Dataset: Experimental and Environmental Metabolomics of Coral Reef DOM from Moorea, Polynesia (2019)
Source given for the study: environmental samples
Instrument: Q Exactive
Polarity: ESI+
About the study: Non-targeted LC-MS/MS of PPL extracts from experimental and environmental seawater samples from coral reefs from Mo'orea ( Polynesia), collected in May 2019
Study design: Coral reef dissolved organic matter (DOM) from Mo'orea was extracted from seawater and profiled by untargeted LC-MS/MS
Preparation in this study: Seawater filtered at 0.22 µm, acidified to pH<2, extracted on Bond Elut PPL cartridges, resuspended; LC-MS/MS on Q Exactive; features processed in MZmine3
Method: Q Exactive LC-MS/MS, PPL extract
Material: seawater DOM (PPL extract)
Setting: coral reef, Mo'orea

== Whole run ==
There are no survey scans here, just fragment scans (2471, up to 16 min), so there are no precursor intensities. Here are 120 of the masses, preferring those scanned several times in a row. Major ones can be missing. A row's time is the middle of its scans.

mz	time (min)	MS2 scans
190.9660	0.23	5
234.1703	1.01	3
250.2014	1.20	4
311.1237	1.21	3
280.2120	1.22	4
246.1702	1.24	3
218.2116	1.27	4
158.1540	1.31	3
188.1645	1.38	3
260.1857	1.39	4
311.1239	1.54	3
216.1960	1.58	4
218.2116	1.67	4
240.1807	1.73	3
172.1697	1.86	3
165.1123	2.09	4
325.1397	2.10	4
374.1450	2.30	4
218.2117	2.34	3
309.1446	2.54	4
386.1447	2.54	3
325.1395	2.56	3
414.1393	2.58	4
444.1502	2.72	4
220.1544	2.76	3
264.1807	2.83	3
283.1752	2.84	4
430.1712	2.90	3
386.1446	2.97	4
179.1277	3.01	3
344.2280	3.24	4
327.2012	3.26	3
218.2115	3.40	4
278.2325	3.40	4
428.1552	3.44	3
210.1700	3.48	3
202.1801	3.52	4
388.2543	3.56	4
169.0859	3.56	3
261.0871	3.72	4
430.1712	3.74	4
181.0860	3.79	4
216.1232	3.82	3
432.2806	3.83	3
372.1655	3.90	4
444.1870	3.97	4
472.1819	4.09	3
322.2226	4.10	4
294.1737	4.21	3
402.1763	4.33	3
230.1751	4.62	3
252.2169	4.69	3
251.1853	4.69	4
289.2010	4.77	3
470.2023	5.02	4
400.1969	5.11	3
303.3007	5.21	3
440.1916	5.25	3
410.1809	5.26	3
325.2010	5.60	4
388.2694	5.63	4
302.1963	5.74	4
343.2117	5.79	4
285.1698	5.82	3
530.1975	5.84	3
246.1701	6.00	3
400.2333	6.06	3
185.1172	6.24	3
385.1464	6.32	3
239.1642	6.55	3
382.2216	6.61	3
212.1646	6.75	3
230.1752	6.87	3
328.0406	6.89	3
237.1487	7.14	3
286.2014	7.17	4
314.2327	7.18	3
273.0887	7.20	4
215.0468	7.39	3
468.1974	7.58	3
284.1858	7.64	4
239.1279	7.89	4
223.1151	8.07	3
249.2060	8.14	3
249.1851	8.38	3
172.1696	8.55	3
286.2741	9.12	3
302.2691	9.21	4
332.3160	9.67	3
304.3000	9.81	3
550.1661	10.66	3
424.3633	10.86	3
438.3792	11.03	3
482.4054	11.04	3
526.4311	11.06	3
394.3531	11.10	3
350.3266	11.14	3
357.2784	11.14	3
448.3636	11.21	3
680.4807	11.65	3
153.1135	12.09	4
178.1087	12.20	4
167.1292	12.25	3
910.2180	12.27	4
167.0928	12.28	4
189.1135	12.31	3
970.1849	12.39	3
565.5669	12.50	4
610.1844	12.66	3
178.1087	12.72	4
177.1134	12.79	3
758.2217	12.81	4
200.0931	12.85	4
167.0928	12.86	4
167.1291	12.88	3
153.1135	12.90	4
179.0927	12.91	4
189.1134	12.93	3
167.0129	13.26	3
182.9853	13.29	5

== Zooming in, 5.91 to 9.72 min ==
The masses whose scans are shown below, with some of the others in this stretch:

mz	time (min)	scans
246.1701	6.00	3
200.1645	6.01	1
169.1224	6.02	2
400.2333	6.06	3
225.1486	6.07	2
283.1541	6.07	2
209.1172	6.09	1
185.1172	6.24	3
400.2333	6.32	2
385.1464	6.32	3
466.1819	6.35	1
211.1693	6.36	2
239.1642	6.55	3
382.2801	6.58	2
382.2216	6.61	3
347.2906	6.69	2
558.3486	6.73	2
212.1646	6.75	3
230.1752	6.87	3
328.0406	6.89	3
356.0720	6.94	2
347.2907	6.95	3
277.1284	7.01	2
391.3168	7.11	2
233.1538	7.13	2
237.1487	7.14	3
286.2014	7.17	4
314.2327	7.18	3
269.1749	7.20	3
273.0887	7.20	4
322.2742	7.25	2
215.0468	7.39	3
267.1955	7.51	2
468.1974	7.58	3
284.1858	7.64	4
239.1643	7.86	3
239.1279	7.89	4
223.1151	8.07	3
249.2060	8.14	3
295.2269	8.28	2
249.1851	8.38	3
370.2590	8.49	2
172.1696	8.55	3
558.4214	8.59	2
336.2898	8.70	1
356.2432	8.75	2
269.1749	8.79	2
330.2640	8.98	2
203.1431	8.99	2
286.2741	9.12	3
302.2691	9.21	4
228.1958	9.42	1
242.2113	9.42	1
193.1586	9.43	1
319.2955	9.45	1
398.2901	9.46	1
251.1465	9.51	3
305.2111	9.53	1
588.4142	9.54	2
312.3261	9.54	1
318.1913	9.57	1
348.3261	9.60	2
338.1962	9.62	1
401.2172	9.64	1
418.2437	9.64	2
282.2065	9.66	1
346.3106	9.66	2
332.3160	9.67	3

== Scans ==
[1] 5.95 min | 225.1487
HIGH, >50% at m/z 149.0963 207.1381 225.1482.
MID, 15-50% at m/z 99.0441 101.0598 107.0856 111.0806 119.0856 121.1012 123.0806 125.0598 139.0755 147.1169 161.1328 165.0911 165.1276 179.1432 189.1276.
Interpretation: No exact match. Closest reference: 7-methylidene-10-oxo-4-propan-2-ylundec-5-enoic acid, C=C(C=CC(CCC(=O)O)C(C)C)CCC(C)=O ([M+H]+ 253.1798), shifted by -28.0313 (-C2H4). Ion C13H21O3+, neutral C13H20O3. The link is tentative.
Peak formulas, by exact mass: m/z 99.0441 C5H7O2+; m/z 101.0598 C5H9O2+; m/z 107.0856 C8H11+; m/z 111.0806 C7H11O+; m/z 119.0856 C9H11+; m/z 121.1012 C9H13+; m/z 123.0806 C8H11O+; m/z 125.0598 C7H9O2+; m/z 147.1169 C11H15+; m/z 149.0963 C10H13O+; m/z 161.1328 C12H17+; m/z 165.0911 C10H13O2+; m/z 165.1276 C11H17O+; m/z 189.1276 C13H17O+; m/z 207.1381 C13H19O2+; m/z 225.1482 C13H21O3+ precursor

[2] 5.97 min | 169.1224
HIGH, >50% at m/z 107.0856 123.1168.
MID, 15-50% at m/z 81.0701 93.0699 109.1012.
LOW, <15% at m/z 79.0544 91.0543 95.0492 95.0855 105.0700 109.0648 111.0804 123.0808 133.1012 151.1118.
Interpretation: Composition C10H17O2+; not identified further. (p = 1.00).
Peak formulas, by exact mass: m/z 81.0701 C6H9+; m/z 91.0543 C7H7+; m/z 93.0699 C7H9+; m/z 95.0492 C6H7O+; m/z 95.0855 C7H11+; m/z 105.0700 C8H9+; m/z 107.0856 C8H11+; m/z 109.0648 C7H9O+; m/z 109.1012 C8H13+; m/z 111.0804 C7H11O+; m/z 123.1168 C9H15+; m/z 133.1012 C10H13+; m/z 151.1118 C10H15O+

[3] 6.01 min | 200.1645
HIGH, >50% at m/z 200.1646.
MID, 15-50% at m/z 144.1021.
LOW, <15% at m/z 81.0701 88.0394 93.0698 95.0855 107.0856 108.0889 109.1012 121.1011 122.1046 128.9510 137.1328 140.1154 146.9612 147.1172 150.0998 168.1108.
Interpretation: Composition C11H22NO2+; not identified further. (p = 0.96).
Peak formulas, by exact mass: m/z 81.0701 C6H9+; m/z 88.0394 C3H6NO2+; m/z 93.0698 C7H9+; m/z 95.0855 C7H11+; m/z 107.0856 C8H11+; m/z 109.1012 C8H13+; m/z 121.1011 C9H13+; m/z 137.1328 C10H17+; m/z 144.1021 C7H14NO2+; m/z 147.1172 C11H15+; m/z 200.1646 C11H22NO2+ precursor

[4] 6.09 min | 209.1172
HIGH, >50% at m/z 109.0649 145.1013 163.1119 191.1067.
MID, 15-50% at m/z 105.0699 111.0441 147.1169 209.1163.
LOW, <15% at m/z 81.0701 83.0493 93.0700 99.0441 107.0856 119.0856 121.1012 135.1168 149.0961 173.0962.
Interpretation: Composition C12H17O3+; not identified further. (p = 1.00).
Peak formulas, by exact mass: m/z 81.0701 C6H9+; m/z 83.0493 C5H7O+; m/z 93.0700 C7H9+; m/z 99.0441 C5H7O2+; m/z 105.0699 C8H9+; m/z 107.0856 C8H11+; m/z 109.0649 C7H9O+; m/z 111.0441 C6H7O2+; m/z 119.0856 C9H11+; m/z 121.1012 C9H13+; m/z 135.1168 C10H15+; m/z 145.1013 C11H13+; m/z 147.1169 C11H15+; m/z 149.0961 C10H13O+; m/z 163.1119 C11H15O+; m/z 173.0962 C12H13O+; m/z 191.1067 C12H15O2+; m/z 209.1163 C12H17O3+ precursor

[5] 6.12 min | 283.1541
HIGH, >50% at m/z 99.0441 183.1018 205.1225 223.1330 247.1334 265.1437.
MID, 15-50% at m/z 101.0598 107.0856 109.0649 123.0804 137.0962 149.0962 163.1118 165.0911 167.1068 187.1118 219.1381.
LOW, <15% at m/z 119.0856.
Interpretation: Composition C15H23O5+; not identified further. (p = 1.00).
Peak formulas, by exact mass: m/z 99.0441 C5H7O2+; m/z 101.0598 C5H9O2+; m/z 107.0856 C8H11+; m/z 109.0649 C7H9O+; m/z 119.0856 C9H11+; m/z 123.0804 C8H11O+; m/z 137.0962 C9H13O+; m/z 149.0962 C10H13O+; m/z 163.1118 C11H15O+; m/z 165.0911 C10H13O2+; m/z 167.1068 C10H15O2+; m/z 183.1018 C10H15O3+; m/z 187.1118 C13H15O+; m/z 205.1225 C13H17O2+; m/z 219.1381 C14H19O2+; m/z 223.1330 C13H19O3+; m/z 247.1334 C15H19O3+; m/z 265.1437 C15H21O4+

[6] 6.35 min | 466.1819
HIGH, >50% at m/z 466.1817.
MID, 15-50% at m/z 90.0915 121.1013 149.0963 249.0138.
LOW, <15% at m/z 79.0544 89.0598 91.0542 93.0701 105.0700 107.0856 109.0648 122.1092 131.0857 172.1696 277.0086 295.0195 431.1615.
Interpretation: Ranked ion formulas (unconfirmed): C21H28N3O9+, score 0.63. If right, neutral C21H27N3O9, [M+H]+. Under C21H28N3O9+: peaks explained: 295.0195 C11H7N2O8+, 172.1696 C10H22NO+, 149.0963 C10H13O+, 131.0857 C10H11+, 121.1013 C9H13+, 109.0648 C7H9O+, 107.0856 C8H11+, 105.0700 C8H9+, 93.0701 C7H9+, 91.0542 C7H7+, 90.0915 C4H12NO+, 89.0598 C4H9O2+, 79.0544 C6H7+. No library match.

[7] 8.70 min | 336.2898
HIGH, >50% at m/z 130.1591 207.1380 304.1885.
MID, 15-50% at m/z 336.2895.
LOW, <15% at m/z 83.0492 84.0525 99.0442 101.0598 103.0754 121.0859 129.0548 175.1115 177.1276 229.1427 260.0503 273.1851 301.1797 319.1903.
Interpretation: Composition C21H38NO2+; not identified further. (p = 0.99).
Peak formulas, by exact mass: m/z 83.0492 C5H7O+; m/z 99.0442 C5H7O2+; m/z 101.0598 C5H9O2+; m/z 103.0754 C5H11O2+; m/z 130.1591 C8H20N+; m/z 175.1115 C12H15O+; m/z 177.1276 C12H17O+; m/z 207.1380 C13H19O2+; m/z 336.2895 C21H38NO2+ precursor

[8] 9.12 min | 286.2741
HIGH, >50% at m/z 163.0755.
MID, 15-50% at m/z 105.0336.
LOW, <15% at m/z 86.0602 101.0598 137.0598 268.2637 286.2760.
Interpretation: Ion C17H36NO2+, likely [M+H]+ of C17H35NO2; structure open. Much of the strong signal is not assigned to this ion.

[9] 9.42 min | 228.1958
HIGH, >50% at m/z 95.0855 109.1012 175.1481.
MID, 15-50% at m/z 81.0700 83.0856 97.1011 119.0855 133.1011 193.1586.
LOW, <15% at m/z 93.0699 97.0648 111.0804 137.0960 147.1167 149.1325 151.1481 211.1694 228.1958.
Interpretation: Composition C13H26NO2+; not identified further. (p = 1.00). Likely class: Fatty Acyls.
Peak formulas, by exact mass: m/z 81.0700 C6H9+; m/z 83.0856 C6H11+; m/z 93.0699 C7H9+; m/z 95.0855 C7H11+; m/z 97.0648 C6H9O+; m/z 97.1011 C7H13+; m/z 109.1012 C8H13+; m/z 111.0804 C7H11O+; m/z 119.0855 C9H11+; m/z 133.1011 C10H13+; m/z 147.1167 C11H15+; m/z 149.1325 C11H17+; m/z 151.1481 C11H19+; m/z 175.1481 C13H19+; m/z 193.1586 C13H21O+; m/z 211.1694 C13H23O2+; m/z 228.1958 C13H26NO2+ precursor

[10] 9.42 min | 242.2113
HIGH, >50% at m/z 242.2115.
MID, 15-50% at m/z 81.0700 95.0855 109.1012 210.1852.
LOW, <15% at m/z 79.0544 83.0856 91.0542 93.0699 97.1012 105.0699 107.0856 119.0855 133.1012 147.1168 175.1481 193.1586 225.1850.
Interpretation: Composition C14H28NO2+; not identified further. (p = 1.00).
Peak formulas, by exact mass: m/z 79.0544 C6H7+; m/z 81.0700 C6H9+; m/z 83.0856 C6H11+; m/z 91.0542 C7H7+; m/z 93.0699 C7H9+; m/z 95.0855 C7H11+; m/z 97.1012 C7H13+; m/z 105.0699 C8H9+; m/z 107.0856 C8H11+; m/z 109.1012 C8H13+; m/z 119.0855 C9H11+; m/z 133.1012 C10H13+; m/z 147.1168 C11H15+; m/z 175.1481 C13H19+; m/z 193.1586 C13H21O+; m/z 210.1852 C13H24NO+; m/z 225.1850 C14H25O2+; m/z 242.2115 C14H28NO2+ precursor

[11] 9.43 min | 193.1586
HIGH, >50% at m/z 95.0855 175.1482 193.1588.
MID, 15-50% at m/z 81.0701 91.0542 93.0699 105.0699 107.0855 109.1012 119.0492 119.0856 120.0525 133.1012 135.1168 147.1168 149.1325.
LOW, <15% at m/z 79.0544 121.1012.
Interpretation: Composition C13H21O+; not identified further. Possibly formed in the source. (p = 1.00).
Peak formulas, by exact mass: m/z 79.0544 C6H7+; m/z 81.0701 C6H9+; m/z 91.0542 C7H7+; m/z 93.0699 C7H9+; m/z 95.0855 C7H11+; m/z 105.0699 C8H9+; m/z 107.0855 C8H11+; m/z 109.1012 C8H13+; m/z 119.0856 C9H11+; m/z 121.1012 C9H13+; m/z 133.1012 C10H13+; m/z 135.1168 C10H15+; m/z 147.1168 C11H15+; m/z 149.1325 C11H17+; m/z 175.1482 C13H19+; m/z 193.1588 C13H21O+ precursor

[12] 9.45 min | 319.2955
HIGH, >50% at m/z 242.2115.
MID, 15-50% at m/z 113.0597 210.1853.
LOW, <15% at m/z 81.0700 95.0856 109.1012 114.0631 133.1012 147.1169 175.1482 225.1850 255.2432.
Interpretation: Composition C17H39N2O3+; not identified further. Another ion of the same compound would help confirm this. (p = 0.93).
Peak formulas, by exact mass: m/z 95.0856 C7H11+; m/z 113.0597 C6H9O2+; m/z 175.1482 C13H19+; m/z 242.2115 C14H28NO2+; m/z 255.2432 C15H31N2O+

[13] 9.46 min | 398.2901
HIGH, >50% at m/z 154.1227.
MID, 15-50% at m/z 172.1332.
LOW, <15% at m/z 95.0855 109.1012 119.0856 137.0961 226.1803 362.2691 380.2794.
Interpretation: Ion C22H40NO5+, likely [M+H]+ of C22H39NO5; structure open. (p = 0.99). Likely class: Fatty Acyls.
Chance of each structure for C22H39NO5 [M+H]+: O=C(O)CCCCCCCCCCCC(=O)NCC1(CC(=O)O)CCCCC1 (in silico) (0.10); other (0.90)
Peak formulas, by exact mass: m/z 109.1012 C8H13+; m/z 154.1227 C9H16NO+; m/z 172.1332 C9H18NO2+; m/z 362.2691 C22H36NO3+; m/z 380.2794 C22H38NO4+

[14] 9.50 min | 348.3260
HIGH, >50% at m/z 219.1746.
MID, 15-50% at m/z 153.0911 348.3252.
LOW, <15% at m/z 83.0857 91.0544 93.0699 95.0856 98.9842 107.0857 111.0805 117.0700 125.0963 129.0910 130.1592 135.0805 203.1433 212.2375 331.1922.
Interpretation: Ion formula probably C23H42NO+. (p = 0.79).
Peak formulas, by exact mass: m/z 83.0857 C6H11+; m/z 107.0857 C8H11+; m/z 111.0805 C7H11O+; m/z 125.0963 C8H13O+; m/z 130.1592 C8H20N+; m/z 135.0805 C9H11O+; m/z 219.1746 C15H23O+; m/z 348.3252 C23H42NO+ precursor

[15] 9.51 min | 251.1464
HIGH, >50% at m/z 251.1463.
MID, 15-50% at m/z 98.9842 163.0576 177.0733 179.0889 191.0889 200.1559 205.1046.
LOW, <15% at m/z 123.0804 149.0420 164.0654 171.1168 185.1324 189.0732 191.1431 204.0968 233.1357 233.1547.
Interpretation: Ion formula probably C15H23OS+. (p = 0.87).
Peak formulas, by exact mass: m/z 123.0804 C8H11O+; m/z 149.0420 C9H9S+; m/z 163.0576 C10H11S+; m/z 164.0654 C10H12S+•; m/z 171.1168 C13H15+; m/z 177.0733 C11H13S+; m/z 179.0889 C11H15S+; m/z 185.1324 C14H17+; m/z 189.0732 C12H13S+; m/z 191.0889 C12H15S+; m/z 191.1431 C13H19O+; m/z 200.1559 C15H20+•; m/z 204.0968 C13H16S+•; m/z 205.1046 C13H17S+; m/z 233.1357 C15H21S+; m/z 251.1463 C15H23OS+ precursor

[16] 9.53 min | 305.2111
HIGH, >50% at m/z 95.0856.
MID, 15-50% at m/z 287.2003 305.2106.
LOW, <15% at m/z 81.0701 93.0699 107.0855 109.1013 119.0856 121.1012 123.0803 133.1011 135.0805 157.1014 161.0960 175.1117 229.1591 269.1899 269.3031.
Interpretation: Composition C19H29O3+; not identified further. (p = 1.00).
Peak formulas, by exact mass: m/z 81.0701 C6H9+; m/z 93.0699 C7H9+; m/z 95.0856 C7H11+; m/z 107.0855 C8H11+; m/z 109.1013 C8H13+; m/z 119.0856 C9H11+; m/z 121.1012 C9H13+; m/z 123.0803 C8H11O+; m/z 133.1011 C10H13+; m/z 135.0805 C9H11O+; m/z 157.1014 C12H13+; m/z 161.0960 C11H13O+; m/z 175.1117 C12H15O+; m/z 229.1591 C16H21O+; m/z 269.1899 C19H25O+; m/z 287.2003 C19H27O2+; m/z 305.2106 C19H29O3+ precursor

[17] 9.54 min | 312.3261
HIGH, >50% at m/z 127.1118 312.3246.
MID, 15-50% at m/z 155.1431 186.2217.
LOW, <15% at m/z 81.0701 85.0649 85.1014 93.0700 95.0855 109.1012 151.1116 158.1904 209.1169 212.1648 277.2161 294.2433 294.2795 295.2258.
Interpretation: Composition C20H42NO+; not identified further. (p = 0.99).
Peak formulas, by exact mass: m/z 85.0649 C5H9O+; m/z 95.0855 C7H11+; m/z 109.1012 C8H13+; m/z 127.1118 C8H15O+; m/z 155.1431 C10H19O+; m/z 158.1904 C10H24N+; m/z 186.2217 C12H28N+; m/z 312.3246 C20H42NO+ precursor

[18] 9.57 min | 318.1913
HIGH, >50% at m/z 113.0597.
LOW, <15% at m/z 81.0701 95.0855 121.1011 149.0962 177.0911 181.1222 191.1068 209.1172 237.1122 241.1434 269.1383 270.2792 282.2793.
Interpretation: Ion C15H28NO6+, likely [M+NH4]+ of C15H24O6; structure open. (p = 0.93).
Peak formulas, by exact mass: m/z 113.0597 C6H9O2+; m/z 121.1011 C9H13+; m/z 149.0962 C10H13O+; m/z 209.1172 C12H17O3+; m/z 237.1122 C13H17O4+; m/z 241.1434 C13H21O4+; m/z 269.1383 C14H21O5+

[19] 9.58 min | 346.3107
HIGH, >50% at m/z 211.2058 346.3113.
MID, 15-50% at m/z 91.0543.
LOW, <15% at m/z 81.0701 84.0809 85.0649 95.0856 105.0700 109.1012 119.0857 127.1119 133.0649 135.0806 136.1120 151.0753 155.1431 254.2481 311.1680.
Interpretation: Composition C23H40NO+; not identified further. (p = 0.97). Likely class: Benzene and substituted derivatives.
Peak formulas, by exact mass: m/z 81.0701 C6H9+; m/z 84.0809 C5H10N+; m/z 85.0649 C5H9O+; m/z 91.0543 C7H7+; m/z 95.0856 C7H11+; m/z 105.0700 C8H9+; m/z 109.1012 C8H13+; m/z 119.0857 C9H11+; m/z 127.1119 C8H15O+; m/z 133.0649 C9H9O+; m/z 135.0806 C9H11O+; m/z 136.1120 C9H14N+; m/z 155.1431 C10H19O+; m/z 211.2058 C14H27O+; m/z 254.2481 C16H32NO+; m/z 346.3113 C23H40NO+ precursor

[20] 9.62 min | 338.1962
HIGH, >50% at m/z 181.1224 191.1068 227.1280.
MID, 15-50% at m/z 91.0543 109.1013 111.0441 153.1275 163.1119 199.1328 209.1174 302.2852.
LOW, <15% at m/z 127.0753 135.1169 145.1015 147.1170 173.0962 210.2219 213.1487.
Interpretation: Ion C18H28NO5+, likely [M+NH4]+ of C18H24O5; structure open. (p = 0.99).
Peak formulas, by exact mass: m/z 91.0543 C7H7+; m/z 109.1013 C8H13+; m/z 111.0441 C6H7O2+; m/z 127.0753 C7H11O2+; m/z 135.1169 C10H15+; m/z 145.1015 C11H13+; m/z 147.1170 C11H15+; m/z 153.1275 C10H17O+; m/z 163.1119 C11H15O+; m/z 173.0962 C12H13O+; m/z 181.1224 C11H17O2+; m/z 191.1068 C12H15O2+; m/z 199.1328 C11H19O3+; m/z 209.1174 C12H17O3+; m/z 213.1487 C12H21O3+; m/z 227.1280 C12H19O4+

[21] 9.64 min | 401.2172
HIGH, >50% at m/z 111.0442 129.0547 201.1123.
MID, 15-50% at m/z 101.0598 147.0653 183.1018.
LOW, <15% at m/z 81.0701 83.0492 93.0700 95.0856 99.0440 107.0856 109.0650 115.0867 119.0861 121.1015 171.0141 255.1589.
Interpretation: Composition C20H33O8+; not identified further. (p = 1.00). Likely class: Carboxylic acids and derivatives.
Peak formulas, by exact mass: m/z 81.0701 C6H9+; m/z 83.0492 C5H7O+; m/z 93.0700 C7H9+; m/z 95.0856 C7H11+; m/z 99.0440 C5H7O2+; m/z 101.0598 C5H9O2+; m/z 107.0856 C8H11+; m/z 109.0650 C7H9O+; m/z 111.0442 C6H7O2+; m/z 119.0861 C9H11+; m/z 121.1015 C9H13+; m/z 129.0547 C6H9O3+; m/z 147.0653 C6H11O4+; m/z 183.1018 C10H15O3+; m/z 201.1123 C10H17O4+; m/z 255.1589 C14H23O4+

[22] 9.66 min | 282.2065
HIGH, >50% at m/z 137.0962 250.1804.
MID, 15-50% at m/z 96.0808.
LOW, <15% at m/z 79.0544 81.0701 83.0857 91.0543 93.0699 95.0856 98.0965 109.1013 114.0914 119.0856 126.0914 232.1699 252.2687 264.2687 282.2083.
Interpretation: Composition C16H28NO3+; not identified further. (p = 0.99).
Peak formulas, by exact mass: m/z 81.0701 C6H9+; m/z 95.0856 C7H11+; m/z 96.0808 C6H10N+; m/z 98.0965 C6H12N+; m/z 109.1013 C8H13+; m/z 114.0914 C6H12NO+; m/z 119.0856 C9H11+; m/z 126.0914 C7H12NO+; m/z 137.0962 C9H13O+; m/z 250.1804 C15H24NO2+; m/z 282.2083 C16H28NO3+ precursor

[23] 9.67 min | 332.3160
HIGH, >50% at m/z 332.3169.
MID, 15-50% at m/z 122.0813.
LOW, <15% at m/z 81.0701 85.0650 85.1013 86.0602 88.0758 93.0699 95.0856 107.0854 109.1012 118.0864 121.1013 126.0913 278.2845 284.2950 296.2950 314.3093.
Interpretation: Ion formula probably C19H42NO3+. (p = 0.60).
Peak formulas, by exact mass: m/z 81.0701 C6H9+; m/z 85.0650 C5H9O+; m/z 85.1013 C6H13+; m/z 86.0602 C4H8NO+; m/z 88.0758 C4H10NO+; m/z 93.0699 C7H9+; m/z 95.0856 C7H11+; m/z 107.0854 C8H11+; m/z 109.1012 C8H13+; m/z 118.0864 C5H12NO2+; m/z 121.1013 C9H13+; m/z 122.0813 C4H12NO3+; m/z 126.0913 C7H12NO+; m/z 278.2845 C19H36N+; m/z 284.2950 C18H38NO+; m/z 296.2950 C19H38NO+; m/z 332.3169 C19H42NO3+ precursor

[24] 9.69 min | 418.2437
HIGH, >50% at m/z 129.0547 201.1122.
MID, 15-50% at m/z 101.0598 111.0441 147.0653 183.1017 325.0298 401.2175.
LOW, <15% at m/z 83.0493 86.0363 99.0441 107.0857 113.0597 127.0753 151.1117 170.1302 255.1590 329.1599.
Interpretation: Composition C20H36NO8+; not identified further. (p = 1.00).
Peak formulas, by exact mass: m/z 83.0493 C5H7O+; m/z 99.0441 C5H7O2+; m/z 101.0598 C5H9O2+; m/z 107.0857 C8H11+; m/z 111.0441 C6H7O2+; m/z 113.0597 C6H9O2+; m/z 127.0753 C7H11O2+; m/z 129.0547 C6H9O3+; m/z 147.0653 C6H11O4+; m/z 151.1117 C10H15O+; m/z 183.1017 C10H15O3+; m/z 201.1122 C10H17O4+; m/z 255.1590 C14H23O4+; m/z 329.1599 C16H25O7+; m/z 401.2175 C20H33O8+

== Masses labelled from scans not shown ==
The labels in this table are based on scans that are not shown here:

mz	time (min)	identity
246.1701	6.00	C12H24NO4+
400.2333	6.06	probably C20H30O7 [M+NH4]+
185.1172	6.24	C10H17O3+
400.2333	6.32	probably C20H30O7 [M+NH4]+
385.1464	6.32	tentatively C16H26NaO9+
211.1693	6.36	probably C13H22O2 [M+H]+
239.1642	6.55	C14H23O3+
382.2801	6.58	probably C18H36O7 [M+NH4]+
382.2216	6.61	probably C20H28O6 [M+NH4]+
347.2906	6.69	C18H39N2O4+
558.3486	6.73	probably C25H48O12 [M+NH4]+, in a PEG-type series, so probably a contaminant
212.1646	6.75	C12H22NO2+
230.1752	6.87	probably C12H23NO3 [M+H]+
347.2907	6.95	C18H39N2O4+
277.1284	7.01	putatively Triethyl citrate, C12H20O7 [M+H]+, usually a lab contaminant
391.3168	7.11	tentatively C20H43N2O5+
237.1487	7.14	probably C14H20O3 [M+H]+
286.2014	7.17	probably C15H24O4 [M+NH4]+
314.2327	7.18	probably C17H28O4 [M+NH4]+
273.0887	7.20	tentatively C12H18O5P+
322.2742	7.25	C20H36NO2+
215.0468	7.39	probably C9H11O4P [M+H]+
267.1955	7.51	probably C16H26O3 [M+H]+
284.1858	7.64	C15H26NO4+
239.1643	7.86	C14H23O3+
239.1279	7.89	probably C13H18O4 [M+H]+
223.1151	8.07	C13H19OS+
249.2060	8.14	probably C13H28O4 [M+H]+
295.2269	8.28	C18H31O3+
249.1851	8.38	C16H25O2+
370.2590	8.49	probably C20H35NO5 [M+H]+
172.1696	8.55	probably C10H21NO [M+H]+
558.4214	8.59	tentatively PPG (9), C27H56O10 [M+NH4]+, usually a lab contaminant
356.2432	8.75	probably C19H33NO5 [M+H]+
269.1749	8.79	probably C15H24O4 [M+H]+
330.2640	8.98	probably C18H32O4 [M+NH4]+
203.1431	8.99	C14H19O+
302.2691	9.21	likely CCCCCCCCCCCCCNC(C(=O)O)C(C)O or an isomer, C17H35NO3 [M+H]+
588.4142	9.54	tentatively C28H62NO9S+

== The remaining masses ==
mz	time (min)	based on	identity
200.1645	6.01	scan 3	C11H22NO2+
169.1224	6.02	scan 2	C10H17O2+
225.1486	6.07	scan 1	probably C13H20O3 [M+H]+
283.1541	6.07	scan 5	C15H23O5+
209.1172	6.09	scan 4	C12H17O3+
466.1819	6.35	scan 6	not assigned
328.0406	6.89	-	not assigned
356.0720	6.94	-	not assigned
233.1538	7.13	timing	probably [M+H-2H2O]+ of the molecule that gives 286.2014 (C15H24O4)
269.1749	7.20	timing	probably [M+H]+ of the molecule that gives 286.2014 (C15H24O4)
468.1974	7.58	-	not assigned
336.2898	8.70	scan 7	C21H38NO2+
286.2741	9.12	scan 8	probably C17H35NO2 [M+H]+ (the spectrum may be mixed)
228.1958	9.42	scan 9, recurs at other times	C13H26NO2+ (perhaps background, or a peak's tail)
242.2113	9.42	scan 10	C14H28NO2+
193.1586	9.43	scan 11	C13H21O+
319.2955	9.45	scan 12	probably C17H39N2O3+
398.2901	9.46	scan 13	probably C22H39NO5 [M+H]+
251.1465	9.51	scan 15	tentatively C15H23OS+
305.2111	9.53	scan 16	C19H29O3+
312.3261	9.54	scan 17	C20H42NO+
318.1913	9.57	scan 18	probably C15H24O6 [M+NH4]+
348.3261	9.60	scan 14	tentatively C23H42NO+
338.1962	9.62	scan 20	probably C18H24O5 [M+NH4]+
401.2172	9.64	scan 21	C20H33O8+
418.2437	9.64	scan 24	C20H36NO8+
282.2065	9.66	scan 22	C16H28NO3+
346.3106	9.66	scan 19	C23H40NO+
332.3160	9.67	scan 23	tentatively C19H42NO3+

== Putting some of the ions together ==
- At 7.17 min, 3 masses probably come from one molecule, C15H24O4: 286.2014 [M+NH4]+, 269.1749 [M+H]+ and 233.1538 [M+H-2H2O]+.